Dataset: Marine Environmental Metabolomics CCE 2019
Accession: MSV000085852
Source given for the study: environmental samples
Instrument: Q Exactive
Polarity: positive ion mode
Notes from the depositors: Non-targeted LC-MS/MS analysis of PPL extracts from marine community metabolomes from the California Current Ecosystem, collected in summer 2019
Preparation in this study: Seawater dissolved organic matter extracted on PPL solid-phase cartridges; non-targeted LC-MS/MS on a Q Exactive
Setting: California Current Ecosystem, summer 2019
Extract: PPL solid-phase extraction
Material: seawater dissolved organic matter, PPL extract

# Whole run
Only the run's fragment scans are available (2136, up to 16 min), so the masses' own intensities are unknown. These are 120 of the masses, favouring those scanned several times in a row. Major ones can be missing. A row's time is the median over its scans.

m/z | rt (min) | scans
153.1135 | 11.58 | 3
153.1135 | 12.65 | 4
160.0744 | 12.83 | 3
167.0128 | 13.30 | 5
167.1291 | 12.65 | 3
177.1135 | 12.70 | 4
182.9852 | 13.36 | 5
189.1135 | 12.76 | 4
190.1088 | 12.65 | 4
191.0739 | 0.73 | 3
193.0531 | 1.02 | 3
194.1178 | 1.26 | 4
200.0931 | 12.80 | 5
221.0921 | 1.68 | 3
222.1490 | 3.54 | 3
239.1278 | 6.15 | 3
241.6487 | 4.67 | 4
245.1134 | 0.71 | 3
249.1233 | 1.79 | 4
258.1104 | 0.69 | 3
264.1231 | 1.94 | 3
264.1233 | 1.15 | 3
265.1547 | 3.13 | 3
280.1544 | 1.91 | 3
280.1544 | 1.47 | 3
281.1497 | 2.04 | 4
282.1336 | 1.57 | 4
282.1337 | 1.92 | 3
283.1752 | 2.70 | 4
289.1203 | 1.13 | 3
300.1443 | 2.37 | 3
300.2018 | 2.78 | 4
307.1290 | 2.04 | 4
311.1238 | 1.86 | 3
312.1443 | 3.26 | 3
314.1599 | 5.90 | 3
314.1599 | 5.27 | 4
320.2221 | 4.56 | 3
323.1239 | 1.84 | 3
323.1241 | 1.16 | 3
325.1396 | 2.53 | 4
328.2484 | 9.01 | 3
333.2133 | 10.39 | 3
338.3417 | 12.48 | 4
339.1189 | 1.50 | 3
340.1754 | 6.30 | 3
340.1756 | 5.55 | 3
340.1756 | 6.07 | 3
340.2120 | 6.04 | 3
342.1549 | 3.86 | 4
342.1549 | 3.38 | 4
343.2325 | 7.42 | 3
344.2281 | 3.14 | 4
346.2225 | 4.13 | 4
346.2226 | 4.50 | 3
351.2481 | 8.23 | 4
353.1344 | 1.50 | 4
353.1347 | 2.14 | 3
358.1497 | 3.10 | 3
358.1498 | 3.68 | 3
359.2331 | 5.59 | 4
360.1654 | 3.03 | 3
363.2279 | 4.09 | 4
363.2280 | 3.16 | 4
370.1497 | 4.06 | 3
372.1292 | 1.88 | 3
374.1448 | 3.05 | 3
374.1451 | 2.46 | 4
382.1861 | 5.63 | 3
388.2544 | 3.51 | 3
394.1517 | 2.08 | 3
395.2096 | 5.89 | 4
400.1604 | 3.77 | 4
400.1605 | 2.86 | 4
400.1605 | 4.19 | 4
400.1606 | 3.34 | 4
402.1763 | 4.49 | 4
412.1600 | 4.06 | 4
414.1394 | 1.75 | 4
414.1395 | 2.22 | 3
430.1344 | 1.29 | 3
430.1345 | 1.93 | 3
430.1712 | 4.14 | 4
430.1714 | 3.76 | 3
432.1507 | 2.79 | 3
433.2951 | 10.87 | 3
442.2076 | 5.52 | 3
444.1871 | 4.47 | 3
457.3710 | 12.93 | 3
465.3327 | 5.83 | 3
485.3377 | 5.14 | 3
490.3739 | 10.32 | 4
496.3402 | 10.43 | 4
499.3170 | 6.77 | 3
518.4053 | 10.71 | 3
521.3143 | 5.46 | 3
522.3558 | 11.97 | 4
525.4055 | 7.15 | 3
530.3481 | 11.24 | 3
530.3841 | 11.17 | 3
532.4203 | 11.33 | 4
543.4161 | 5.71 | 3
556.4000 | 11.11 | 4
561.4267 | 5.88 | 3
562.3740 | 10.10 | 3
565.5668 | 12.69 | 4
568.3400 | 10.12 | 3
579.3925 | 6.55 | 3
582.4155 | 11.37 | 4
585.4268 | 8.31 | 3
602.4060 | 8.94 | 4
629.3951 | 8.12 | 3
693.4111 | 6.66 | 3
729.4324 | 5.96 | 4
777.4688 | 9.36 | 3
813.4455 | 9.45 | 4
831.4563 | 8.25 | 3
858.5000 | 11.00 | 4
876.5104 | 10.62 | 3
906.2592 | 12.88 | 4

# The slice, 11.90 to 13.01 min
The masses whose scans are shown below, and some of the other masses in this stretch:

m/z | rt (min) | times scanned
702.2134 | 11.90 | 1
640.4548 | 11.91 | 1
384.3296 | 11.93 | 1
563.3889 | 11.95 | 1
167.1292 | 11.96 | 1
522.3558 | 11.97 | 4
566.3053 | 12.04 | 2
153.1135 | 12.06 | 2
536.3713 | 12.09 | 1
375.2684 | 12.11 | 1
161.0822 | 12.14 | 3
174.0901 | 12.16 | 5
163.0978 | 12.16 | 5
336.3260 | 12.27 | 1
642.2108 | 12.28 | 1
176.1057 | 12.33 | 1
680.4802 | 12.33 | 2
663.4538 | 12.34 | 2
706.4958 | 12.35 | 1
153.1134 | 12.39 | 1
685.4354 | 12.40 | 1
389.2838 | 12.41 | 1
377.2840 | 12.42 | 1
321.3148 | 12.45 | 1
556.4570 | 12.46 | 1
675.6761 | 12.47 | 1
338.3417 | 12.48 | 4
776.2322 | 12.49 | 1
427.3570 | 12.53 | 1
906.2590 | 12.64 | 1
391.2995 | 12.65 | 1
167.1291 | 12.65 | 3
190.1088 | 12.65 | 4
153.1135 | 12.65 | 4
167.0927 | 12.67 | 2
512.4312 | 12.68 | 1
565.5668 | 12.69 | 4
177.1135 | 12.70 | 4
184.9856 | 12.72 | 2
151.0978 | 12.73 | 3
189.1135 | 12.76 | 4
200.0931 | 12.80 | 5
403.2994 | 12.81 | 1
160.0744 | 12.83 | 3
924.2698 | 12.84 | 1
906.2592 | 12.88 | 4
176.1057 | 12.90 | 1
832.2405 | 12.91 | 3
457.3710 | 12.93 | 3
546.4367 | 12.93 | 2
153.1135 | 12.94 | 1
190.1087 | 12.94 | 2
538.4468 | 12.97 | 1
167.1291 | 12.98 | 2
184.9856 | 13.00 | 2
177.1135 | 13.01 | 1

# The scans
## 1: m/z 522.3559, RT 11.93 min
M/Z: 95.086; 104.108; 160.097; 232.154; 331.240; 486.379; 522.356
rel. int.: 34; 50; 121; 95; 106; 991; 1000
Small ions: 160.097 C7H14NO3+, 104.108 C5H14NO+. Formula: undetermined. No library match.

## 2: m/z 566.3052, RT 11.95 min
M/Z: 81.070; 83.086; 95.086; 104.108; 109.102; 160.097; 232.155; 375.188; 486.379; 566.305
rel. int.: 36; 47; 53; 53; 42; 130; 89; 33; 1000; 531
Small ions: 104.108 C5H14NO+, 95.086 C7H11+. Formula: undetermined. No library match.

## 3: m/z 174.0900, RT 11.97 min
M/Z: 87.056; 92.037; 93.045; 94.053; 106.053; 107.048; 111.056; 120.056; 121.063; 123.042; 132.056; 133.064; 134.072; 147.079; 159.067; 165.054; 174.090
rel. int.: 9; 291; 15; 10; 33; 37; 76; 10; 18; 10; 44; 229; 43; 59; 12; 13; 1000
Precursor loses HCN to 147.079. Small ions: 134.072 C7H8N3+, 132.056 C7H6N3+. Formula: undetermined. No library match.

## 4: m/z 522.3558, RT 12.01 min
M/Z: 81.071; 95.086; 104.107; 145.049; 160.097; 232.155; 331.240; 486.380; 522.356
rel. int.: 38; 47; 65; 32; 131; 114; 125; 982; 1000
Precursor loses HCl to 486.380. Small ions: 160.097 C7H14NO3+, 104.107 C5H14NO+. Formula: undetermined. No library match.

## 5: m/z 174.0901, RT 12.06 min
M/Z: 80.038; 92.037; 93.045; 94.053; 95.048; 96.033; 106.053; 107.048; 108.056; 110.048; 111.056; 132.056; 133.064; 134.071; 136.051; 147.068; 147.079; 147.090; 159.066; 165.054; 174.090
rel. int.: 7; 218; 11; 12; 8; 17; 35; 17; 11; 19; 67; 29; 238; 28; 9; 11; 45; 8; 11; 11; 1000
Precursor loses HCN to 147.079. Small ions: 134.071 C7H8N3+, 132.056 C7H6N3+. Formula: undetermined. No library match.

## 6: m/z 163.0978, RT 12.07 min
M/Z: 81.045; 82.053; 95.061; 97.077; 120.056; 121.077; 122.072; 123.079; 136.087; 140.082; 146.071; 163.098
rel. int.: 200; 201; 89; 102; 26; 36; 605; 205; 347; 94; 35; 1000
Composition C8H11N4+; not identified further. Confidence 1.00.
Peaks:
- 81.045 C4H5N2+ (loss of C4H6N2)
- 95.061 C5H7N2+ (loss of C3H4N2)
- 97.077 C5H9N2+ (loss of C3H2N2)
- 120.056 C6H6N3+ (loss of C2H5N)
- 121.077 C7H9N2+ (loss of CH2N2)
- 122.072 C6H8N3+ (loss of C2H3N)
- 123.079 C6H9N3+•
- 136.087 C7H10N3+ (loss of HCN)
- 146.071 C8H8N3+ (loss of NH3)
- 163.098 precursor

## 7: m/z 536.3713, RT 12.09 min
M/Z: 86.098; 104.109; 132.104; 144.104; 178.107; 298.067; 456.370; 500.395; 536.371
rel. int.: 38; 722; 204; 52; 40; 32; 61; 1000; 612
Best ion formula, uncertain: C27H55NO7P+. Much of the strong signal is not assigned to this ion.

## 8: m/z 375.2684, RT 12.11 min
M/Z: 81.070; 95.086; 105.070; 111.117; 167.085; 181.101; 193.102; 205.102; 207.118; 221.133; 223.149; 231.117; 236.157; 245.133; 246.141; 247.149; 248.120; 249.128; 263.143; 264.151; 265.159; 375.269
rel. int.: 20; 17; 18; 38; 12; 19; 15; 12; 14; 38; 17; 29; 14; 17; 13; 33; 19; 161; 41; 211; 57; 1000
Best ion formula, uncertain: C27H35O+. Confidence 0.79.
Peaks:
- 81.070 C6H9+
- 95.086 C7H11+
- 105.070 C8H9+
- 111.117 C8H15+
- 167.085 C13H11+
- 193.102 C15H13+
- 205.102 C16H13+
- 207.118 C16H15+
- 221.133 C17H17+
- 223.149 C17H19+
- 231.117 C18H15+
- 245.133 C19H17+
- 247.149 C19H19+
- 249.128 C18H17O+
- 263.143 C19H19O+
- 264.151 C19H20O+•
- 265.159 C19H21O+
- 375.269 precursor

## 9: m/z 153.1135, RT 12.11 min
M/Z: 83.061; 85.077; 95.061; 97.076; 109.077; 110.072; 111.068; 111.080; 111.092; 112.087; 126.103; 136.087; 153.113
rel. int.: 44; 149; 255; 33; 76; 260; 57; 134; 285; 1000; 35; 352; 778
Composition C7H13N4+; not identified further. Confidence 1.00.
Peaks:
- 83.061 C4H7N2+ (loss of C3H6N2)
- 85.077 C4H9N2+ (loss of C3H4N2)
- 95.061 C5H7N2+ (loss of C2H6N2)
- 109.077 C6H9N2+ (loss of CH4N2)
- 110.072 C5H8N3+ (loss of C2H5N)
- 111.068 C4H7N4+ (loss of C3H6)
- 111.092 C6H11N2+ (loss of CH2N2)
- 112.087 C5H10N3+ (loss of C2H3N)
- 136.087 C7H10N3+ (loss of NH3)
- 153.113 precursor

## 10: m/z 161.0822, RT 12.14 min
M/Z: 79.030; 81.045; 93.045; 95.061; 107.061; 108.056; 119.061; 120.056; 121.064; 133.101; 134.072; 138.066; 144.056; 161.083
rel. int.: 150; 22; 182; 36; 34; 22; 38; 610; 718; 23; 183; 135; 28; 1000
Composition C8H9N4+; not identified further. Confidence 1.00.
Peaks:
- 79.030 C4H3N2+ (loss of C4H6N2)
- 93.045 C5H5N2+ (loss of C3H4N2)
- 95.061 C5H7N2+ (loss of C3H2N2)
- 107.061 C6H7N2+ (loss of C2H2N2)
- 119.061 C7H7N2+ (loss of CH2N2)
- 120.056 C6H6N3+ (loss of C2H3N)
- 121.064 C6H7N3+•
- 134.072 C7H8N3+ (loss of HCN)
- 161.083 precursor

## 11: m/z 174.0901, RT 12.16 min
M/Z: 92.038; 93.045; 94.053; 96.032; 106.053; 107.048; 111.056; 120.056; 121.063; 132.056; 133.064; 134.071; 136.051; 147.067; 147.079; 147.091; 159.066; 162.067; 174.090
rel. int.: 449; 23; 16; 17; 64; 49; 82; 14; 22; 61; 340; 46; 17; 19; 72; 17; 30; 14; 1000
Precursor loses HCN to 147.079. Small ions: 159.066 C7H11O4+, 134.071 C7H8N3+, 132.056 C7H6N3+. Formula: undetermined. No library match.

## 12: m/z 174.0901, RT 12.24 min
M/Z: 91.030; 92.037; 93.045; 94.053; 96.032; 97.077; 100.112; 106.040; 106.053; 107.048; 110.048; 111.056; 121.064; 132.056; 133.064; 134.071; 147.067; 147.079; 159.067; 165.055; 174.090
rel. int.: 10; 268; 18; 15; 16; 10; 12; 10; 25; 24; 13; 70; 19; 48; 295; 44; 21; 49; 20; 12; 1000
Precursor loses HCN to 147.079. Small ions: 159.067 C8H7N4+, 147.067 C7H7N4+, 132.056 C7H6N3+. Formula: undetermined. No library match.

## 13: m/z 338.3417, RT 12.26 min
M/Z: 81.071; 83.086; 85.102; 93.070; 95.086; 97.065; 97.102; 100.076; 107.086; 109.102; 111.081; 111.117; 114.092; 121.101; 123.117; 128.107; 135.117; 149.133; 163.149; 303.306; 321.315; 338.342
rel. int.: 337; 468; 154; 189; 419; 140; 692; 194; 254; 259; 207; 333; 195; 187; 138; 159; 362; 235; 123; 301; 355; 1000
Likely formula C22H43NO ([M+H]+, ion C22H44NO+). Confidence 0.97. Class: Fatty Acyls.
Peaks:
- 81.071 C6H9+
- 83.086 C6H11+
- 85.102 C6H13+
- 93.070 C7H9+
- 95.086 C7H11+
- 97.065 C6H9O+
- 97.102 C7H13+
- 100.076 C5H10NO+
- 107.086 C8H11+
- 109.102 C8H13+
- 111.081 C7H11O+
- 111.117 C8H15+
- 114.092 C6H12NO+
- 121.101 C9H13+
- 123.117 C9H15+
- 128.107 C7H14NO+
- 135.117 C10H15+
- 149.133 C11H17+
- 163.149 C12H19+
- 303.306 C22H39+ (loss of H2O + NH3)
- 338.342 precursor

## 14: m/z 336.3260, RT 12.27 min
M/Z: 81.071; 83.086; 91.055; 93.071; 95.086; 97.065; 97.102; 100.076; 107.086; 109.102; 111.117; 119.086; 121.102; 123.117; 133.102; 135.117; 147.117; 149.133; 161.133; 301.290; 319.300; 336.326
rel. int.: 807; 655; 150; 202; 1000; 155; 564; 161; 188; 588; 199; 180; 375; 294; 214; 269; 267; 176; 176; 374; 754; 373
Likely formula C22H41NO ([M+H]+, ion C22H42NO+). Confidence 0.95.
Peaks:
- 81.071 C6H9+
- 83.086 C6H11+
- 91.055 C7H7+
- 93.071 C7H9+
- 95.086 C7H11+
- 97.065 C6H9O+
- 97.102 C7H13+
- 100.076 C5H10NO+
- 107.086 C8H11+
- 109.102 C8H13+
- 111.117 C8H15+
- 119.086 C9H11+
- 121.102 C9H13+
- 123.117 C9H15+
- 135.117 C10H15+
- 147.117 C11H15+
- 149.133 C11H17+
- 161.133 C12H17+
- 301.290 C22H37+ (loss of H2O + NH3)
- 319.300 C22H39O+ (loss of NH3)
- 336.326 precursor

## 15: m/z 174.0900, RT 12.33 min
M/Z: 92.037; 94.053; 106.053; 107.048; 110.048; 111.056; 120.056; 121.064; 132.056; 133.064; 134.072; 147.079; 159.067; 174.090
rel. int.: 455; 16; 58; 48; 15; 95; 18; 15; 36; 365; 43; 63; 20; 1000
Precursor loses HCN to 147.079. Small ions: 134.072 C7H8N3+. Formula: undetermined. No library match.

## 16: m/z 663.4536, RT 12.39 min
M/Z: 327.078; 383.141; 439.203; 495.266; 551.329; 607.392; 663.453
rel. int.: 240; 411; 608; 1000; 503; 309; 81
Neutral formula C42H63O4P ([M+H]+); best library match Tris(2,4-di-tert-butylphenyl)phosphate, SMILES CC(C)(C)c1ccc(OP(=O)(Oc2ccc(C(C)(C)C)cc2C(C)(C)C)Oc2ccc(C(C)(C)C)cc2C(C)(C)C)c(C(C)(C)C)c1. Belongs to Organic acids and derivatives / Organic phosphoric acids and derivatives.
Peaks:
- 383.141 C22H24O4P+
- 439.203 C26H32O4P+
- 495.266 C30H40O4P+
- 551.329 C34H48O4P+
- 607.392 C38H56O4P+ (loss of C4H8)
- 663.453 precursor

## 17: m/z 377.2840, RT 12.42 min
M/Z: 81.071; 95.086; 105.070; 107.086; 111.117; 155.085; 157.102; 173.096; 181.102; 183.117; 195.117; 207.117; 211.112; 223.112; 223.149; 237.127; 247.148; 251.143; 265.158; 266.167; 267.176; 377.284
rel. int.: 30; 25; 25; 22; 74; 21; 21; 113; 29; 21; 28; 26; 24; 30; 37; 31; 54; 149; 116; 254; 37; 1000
Composition C27H37O+; not identified further. Confidence 1.00. Class: Steroids and steroid derivatives.
Peaks:
- 81.071 C6H9+
- 95.086 C7H11+
- 105.070 C8H9+
- 107.086 C8H11+
- 111.117 C8H15+
- 155.085 C12H11+
- 157.102 C12H13+
- 173.096 C12H13O+
- 181.102 C14H13+
- 183.117 C14H15+
- 195.117 C15H15+
- 207.117 C16H15+
- 211.112 C15H15O+
- 223.112 C16H15O+
- 223.149 C17H19+
- 247.148 C19H19+
- 251.143 C18H19O+
- 266.167 C19H22O+•
- 267.176 C19H23O+
- 377.284 precursor

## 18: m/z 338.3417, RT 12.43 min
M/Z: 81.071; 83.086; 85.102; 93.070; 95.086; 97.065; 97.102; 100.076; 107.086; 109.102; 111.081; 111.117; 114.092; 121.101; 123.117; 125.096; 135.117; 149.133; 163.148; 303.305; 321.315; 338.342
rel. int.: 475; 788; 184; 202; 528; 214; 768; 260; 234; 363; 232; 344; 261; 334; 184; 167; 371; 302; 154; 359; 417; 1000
Composition C22H44NO+; not identified further. Confidence 1.00. Class: Fatty Acyls. Possibly formed in the source.
Peaks:
- 81.071 C6H9+
- 83.086 C6H11+
- 85.102 C6H13+
- 93.070 C7H9+
- 95.086 C7H11+
- 97.065 C6H9O+
- 97.102 C7H13+
- 100.076 C5H10NO+
- 107.086 C8H11+
- 109.102 C8H13+
- 111.081 C7H11O+
- 111.117 C8H15+
- 114.092 C6H12NO+
- 121.101 C9H13+
- 123.117 C9H15+
- 125.096 C8H13O+
- 135.117 C10H15+
- 149.133 C11H17+
- 163.148 C12H19+
- 303.305 C22H39+ (loss of H2O + NH3)
- 321.315 C22H41O+ (loss of NH3)
- 338.342 precursor

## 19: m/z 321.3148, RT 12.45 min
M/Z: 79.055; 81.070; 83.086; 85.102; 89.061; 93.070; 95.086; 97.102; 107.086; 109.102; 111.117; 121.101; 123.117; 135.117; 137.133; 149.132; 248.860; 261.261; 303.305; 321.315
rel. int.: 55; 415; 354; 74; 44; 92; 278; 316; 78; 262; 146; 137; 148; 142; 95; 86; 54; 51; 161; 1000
Comes out with scan 13, and the two masses fit one molecule, C22H43NO, as [M+H]+ there and [M+H-NH3]+ here. The ion is then C22H41O+.
Peaks:
- 79.055 C6H7+
- 81.070 C6H9+
- 83.086 C6H11+
- 85.102 C6H13+
- 93.070 C7H9+
- 95.086 C7H11+
- 97.102 C7H13+
- 107.086 C8H11+
- 109.102 C8H13+
- 111.117 C8H15+
- 121.101 C9H13+
- 123.117 C9H15+
- 135.117 C10H15+
- 137.133 C10H17+
- 149.132 C11H17+
- 303.305 C22H39+ (loss of H2O)
- 321.315 precursor

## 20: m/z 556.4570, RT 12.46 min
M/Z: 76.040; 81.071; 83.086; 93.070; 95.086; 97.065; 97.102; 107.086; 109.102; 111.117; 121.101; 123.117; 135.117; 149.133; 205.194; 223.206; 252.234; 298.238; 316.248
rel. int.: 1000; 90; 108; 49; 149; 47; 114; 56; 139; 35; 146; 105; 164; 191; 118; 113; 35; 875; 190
Likely formula C32H61NO6 ([M+H]+, ion C32H62NO6+). Confidence 0.98. Class: Carboxylic acids and derivatives.
Peaks:
- 76.040 C2H6NO2+
- 81.071 C6H9+
- 83.086 C6H11+
- 93.070 C7H9+
- 95.086 C7H11+
- 97.065 C6H9O+
- 97.102 C7H13+
- 107.086 C8H11+
- 109.102 C8H13+
- 121.101 C9H13+
- 123.117 C9H15+
- 135.117 C10H15+
- 149.133 C11H17+
- 223.206 C15H27O+
- 298.238 C17H32NO3+
Structure candidates for C32H61NO6 [M+H]+, most likely first:
- 14% CC(C)CCCCCCCCCC(O)CC(=O)OC(CCCCCCCCCC(C)C)CC(=O)NCC(=O)O (in silico)
- 86% something else

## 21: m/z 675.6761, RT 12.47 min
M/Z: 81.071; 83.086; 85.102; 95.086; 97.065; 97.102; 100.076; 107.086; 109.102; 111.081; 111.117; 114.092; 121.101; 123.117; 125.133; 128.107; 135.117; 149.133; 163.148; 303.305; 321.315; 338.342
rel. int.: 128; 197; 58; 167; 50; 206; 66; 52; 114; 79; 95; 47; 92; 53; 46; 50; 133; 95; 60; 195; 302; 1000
This mass peaks at the same time as that of scan 13, and together they fit one molecule, C22H43NO, as [M+H]+ there and [2M+H]+ here. That would make the ion C44H87N2O2+.
Peaks:
- 81.071 C6H9+
- 83.086 C6H11+
- 85.102 C6H13+
- 95.086 C7H11+
- 97.065 C6H9O+
- 97.102 C7H13+
- 100.076 C5H10NO+
- 107.086 C8H11+
- 109.102 C8H13+
- 111.081 C7H11O+
- 111.117 C8H15+
- 114.092 C6H12NO+
- 121.101 C9H13+
- 123.117 C9H15+
- 125.133 C9H17+
- 128.107 C7H14NO+
- 135.117 C10H15+
- 149.133 C11H17+
- 163.148 C12H19+
- 303.305 C22H39+
- 321.315 C22H41O+
- 338.342 C22H44NO+

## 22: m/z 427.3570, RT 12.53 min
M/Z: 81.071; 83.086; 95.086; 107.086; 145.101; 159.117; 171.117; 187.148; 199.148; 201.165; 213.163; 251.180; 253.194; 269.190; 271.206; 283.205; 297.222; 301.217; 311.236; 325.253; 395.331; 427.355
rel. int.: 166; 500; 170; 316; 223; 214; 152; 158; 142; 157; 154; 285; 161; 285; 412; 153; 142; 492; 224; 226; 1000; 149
Composition C29H47O2+; not identified further. Confidence 1.00. Class: Steroids and steroid derivatives.
Peaks:
- 81.071 C6H9+
- 83.086 C6H11+
- 95.086 C7H11+
- 107.086 C8H11+
- 159.117 C12H15+
- 171.117 C13H15+
- 187.148 C14H19+
- 199.148 C15H19+
- 201.165 C15H21+
- 269.190 C19H25O+
- 271.206 C19H27O+
- 297.222 C21H29O+
- 301.217 C20H29O2+
- 325.253 C23H33O+
- 427.355 precursor

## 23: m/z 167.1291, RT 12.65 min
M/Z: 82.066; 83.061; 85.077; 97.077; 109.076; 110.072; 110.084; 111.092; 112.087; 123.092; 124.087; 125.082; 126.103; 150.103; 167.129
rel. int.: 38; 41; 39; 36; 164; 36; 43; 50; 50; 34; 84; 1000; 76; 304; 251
Likely formula C8H14N4 ([M+H]+, ion C8H15N4+). Confidence 0.89.
Peaks:
- 83.061 C4H7N2+ (loss of C4H8N2)
- 109.076 C6H9N2+ (loss of C2H6N2)
- 111.092 C6H11N2+ (loss of C2H4N2)
- 112.087 C5H10N3+ (loss of C3H5N)
- 124.087 C6H10N3+ (loss of C2H5N)
- 125.082 C5H9N4+ (loss of C3H6)
- 126.103 C6H12N3+ (loss of C2H3N)
- 150.103 C8H12N3+ (loss of NH3)
- 167.129 precursor

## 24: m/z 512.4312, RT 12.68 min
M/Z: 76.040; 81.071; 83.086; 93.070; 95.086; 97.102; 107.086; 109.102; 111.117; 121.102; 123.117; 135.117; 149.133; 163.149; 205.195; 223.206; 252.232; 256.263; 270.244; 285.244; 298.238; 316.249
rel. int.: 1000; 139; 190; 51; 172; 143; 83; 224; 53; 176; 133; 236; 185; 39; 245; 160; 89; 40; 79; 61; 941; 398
Composition C30H58NO5+; not identified further. Confidence 1.00. Class: Carboxylic acids and derivatives.
Peaks:
- 76.040 C2H6NO2+
- 81.071 C6H9+
- 83.086 C6H11+
- 93.070 C7H9+
- 95.086 C7H11+
- 97.102 C7H13+
- 107.086 C8H11+
- 109.102 C8H13+
- 111.117 C8H15+
- 121.102 C9H13+
- 123.117 C9H15+
- 135.117 C10H15+
- 149.133 C11H17+
- 205.195 C15H25+
- 223.206 C15H27O+
- 252.232 C16H30NO+
- 270.244 C16H32NO2+
- 285.244 C17H33O3+
- 298.238 C17H32NO3+
- 316.249 C17H34NO4+

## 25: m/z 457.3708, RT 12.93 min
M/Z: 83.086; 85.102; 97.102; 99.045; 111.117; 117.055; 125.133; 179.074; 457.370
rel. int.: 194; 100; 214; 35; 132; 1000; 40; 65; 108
Candidate ion formulas, none certain: C27H53O3S+ 0.56. The first would be C27H52O3S as [M+H]+. Under C27H53O3S+: assigned product ions: 179.074 C7H15O3S+, 125.133 C9H17+, 117.055 C5H9O3+, 111.117 C8H15+, 97.102 C7H13+, 85.102 C6H13+, 83.086 C6H11+. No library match.

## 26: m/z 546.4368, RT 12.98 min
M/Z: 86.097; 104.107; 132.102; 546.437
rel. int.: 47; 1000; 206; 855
Likely CCCCCCCCCCCCCCCCCCCC(=O)OCC(O)COC(OCC[N+](C)(C)C)C(=O)[O-] or a close isomer (C30H59NO7, [M+H]+). Confidence 0.79. Class: Organonitrogen compounds.
Peaks:
- 86.097 C5H12N+
- 104.107 C5H14NO+
- 132.102 C6H14NO2+
- 546.437 precursor

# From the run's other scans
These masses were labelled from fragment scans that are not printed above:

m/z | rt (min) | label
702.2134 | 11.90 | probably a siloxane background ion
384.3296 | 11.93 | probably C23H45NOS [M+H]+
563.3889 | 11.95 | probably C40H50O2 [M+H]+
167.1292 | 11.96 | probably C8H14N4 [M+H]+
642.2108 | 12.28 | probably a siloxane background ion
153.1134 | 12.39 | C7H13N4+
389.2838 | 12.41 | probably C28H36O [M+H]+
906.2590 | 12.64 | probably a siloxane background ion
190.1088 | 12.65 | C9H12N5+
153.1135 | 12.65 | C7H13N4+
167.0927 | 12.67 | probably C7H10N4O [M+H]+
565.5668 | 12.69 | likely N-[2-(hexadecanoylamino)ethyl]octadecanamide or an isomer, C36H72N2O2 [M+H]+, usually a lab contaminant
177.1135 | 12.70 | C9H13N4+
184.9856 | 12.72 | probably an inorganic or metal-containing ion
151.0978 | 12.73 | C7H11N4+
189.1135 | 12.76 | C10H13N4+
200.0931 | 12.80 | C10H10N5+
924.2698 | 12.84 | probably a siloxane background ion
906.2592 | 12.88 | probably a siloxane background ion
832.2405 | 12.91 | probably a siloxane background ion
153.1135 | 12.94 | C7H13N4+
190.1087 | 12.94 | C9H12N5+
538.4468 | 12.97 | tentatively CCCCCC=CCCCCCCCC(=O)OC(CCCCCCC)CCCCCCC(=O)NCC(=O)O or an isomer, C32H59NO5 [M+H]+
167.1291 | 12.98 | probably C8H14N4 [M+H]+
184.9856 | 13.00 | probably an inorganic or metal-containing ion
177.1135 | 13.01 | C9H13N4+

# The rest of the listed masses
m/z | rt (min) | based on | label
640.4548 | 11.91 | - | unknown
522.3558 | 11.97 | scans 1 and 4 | unknown
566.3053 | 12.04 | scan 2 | unknown
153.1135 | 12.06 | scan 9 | C7H13N4+
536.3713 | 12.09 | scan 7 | tentatively C27H55NO7P+ (the spectrum may be mixed)
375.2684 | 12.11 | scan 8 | tentatively C27H35O+
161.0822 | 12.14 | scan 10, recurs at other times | C8H9N4+ (perhaps background, or a peak's tail)
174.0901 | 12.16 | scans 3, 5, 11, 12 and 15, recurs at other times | unknown (perhaps background, or a peak's tail)
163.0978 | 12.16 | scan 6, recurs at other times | C8H11N4+ (perhaps background, or a peak's tail)
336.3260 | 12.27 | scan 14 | probably C22H41NO [M+H]+
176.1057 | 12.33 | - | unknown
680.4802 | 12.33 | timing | probably [M+NH4]+ of the molecule that gives 663.4538 (putatively Tris(2,4-di-tert-butylphenyl)phosphate), usually a lab contaminant
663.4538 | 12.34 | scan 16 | putatively Tris(2,4-di-tert-butylphenyl)phosphate, C42H63O4P [M+H]+, usually a lab contaminant
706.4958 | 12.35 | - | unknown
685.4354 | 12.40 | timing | probably [M+Na]+ of the molecule that gives 663.4538 (putatively Tris(2,4-di-tert-butylphenyl)phosphate), usually a lab contaminant
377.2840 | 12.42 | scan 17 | C27H37O+
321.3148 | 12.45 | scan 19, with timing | probably [M+H-NH3]+ of the molecule that gives 338.3417 (C22H43NO)
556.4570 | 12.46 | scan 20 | probably C32H61NO6 [M+H]+
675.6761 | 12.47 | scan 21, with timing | probably [2M+H]+ of the molecule that gives 338.3417 (C22H43NO)
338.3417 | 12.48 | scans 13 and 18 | probably C22H43NO [M+H]+
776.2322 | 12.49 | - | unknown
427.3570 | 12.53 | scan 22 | C29H47O2+
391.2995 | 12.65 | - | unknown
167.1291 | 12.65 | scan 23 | probably C8H14N4 [M+H]+
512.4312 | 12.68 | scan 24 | C30H58NO5+
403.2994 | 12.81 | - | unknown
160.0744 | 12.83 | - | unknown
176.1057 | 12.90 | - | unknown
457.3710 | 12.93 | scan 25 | unknown
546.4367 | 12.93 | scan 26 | likely CCCCCCCCCCCCCCCCCCCC(=O)OCC(O)COC(OCC[N+](C)(C)C)C(=O)[O-] or an isomer, C30H59NO7 [M+H]+

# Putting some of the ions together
- At 12.34 min, 3 masses probably come from one molecule, putatively Tris(2,4-di-tert-butylphenyl)phosphate (C42H63O4P), usually a lab contaminant: 663.4538 [M+H]+, 685.4354 [M+Na]+ and 680.4802 [M+NH4]+.
- At 12.48 min, 3 masses probably come from one molecule, C22H43NO: 338.3417 [M+H]+, 675.6761 [2M+H]+ and 321.3148 [M+H-NH3]+.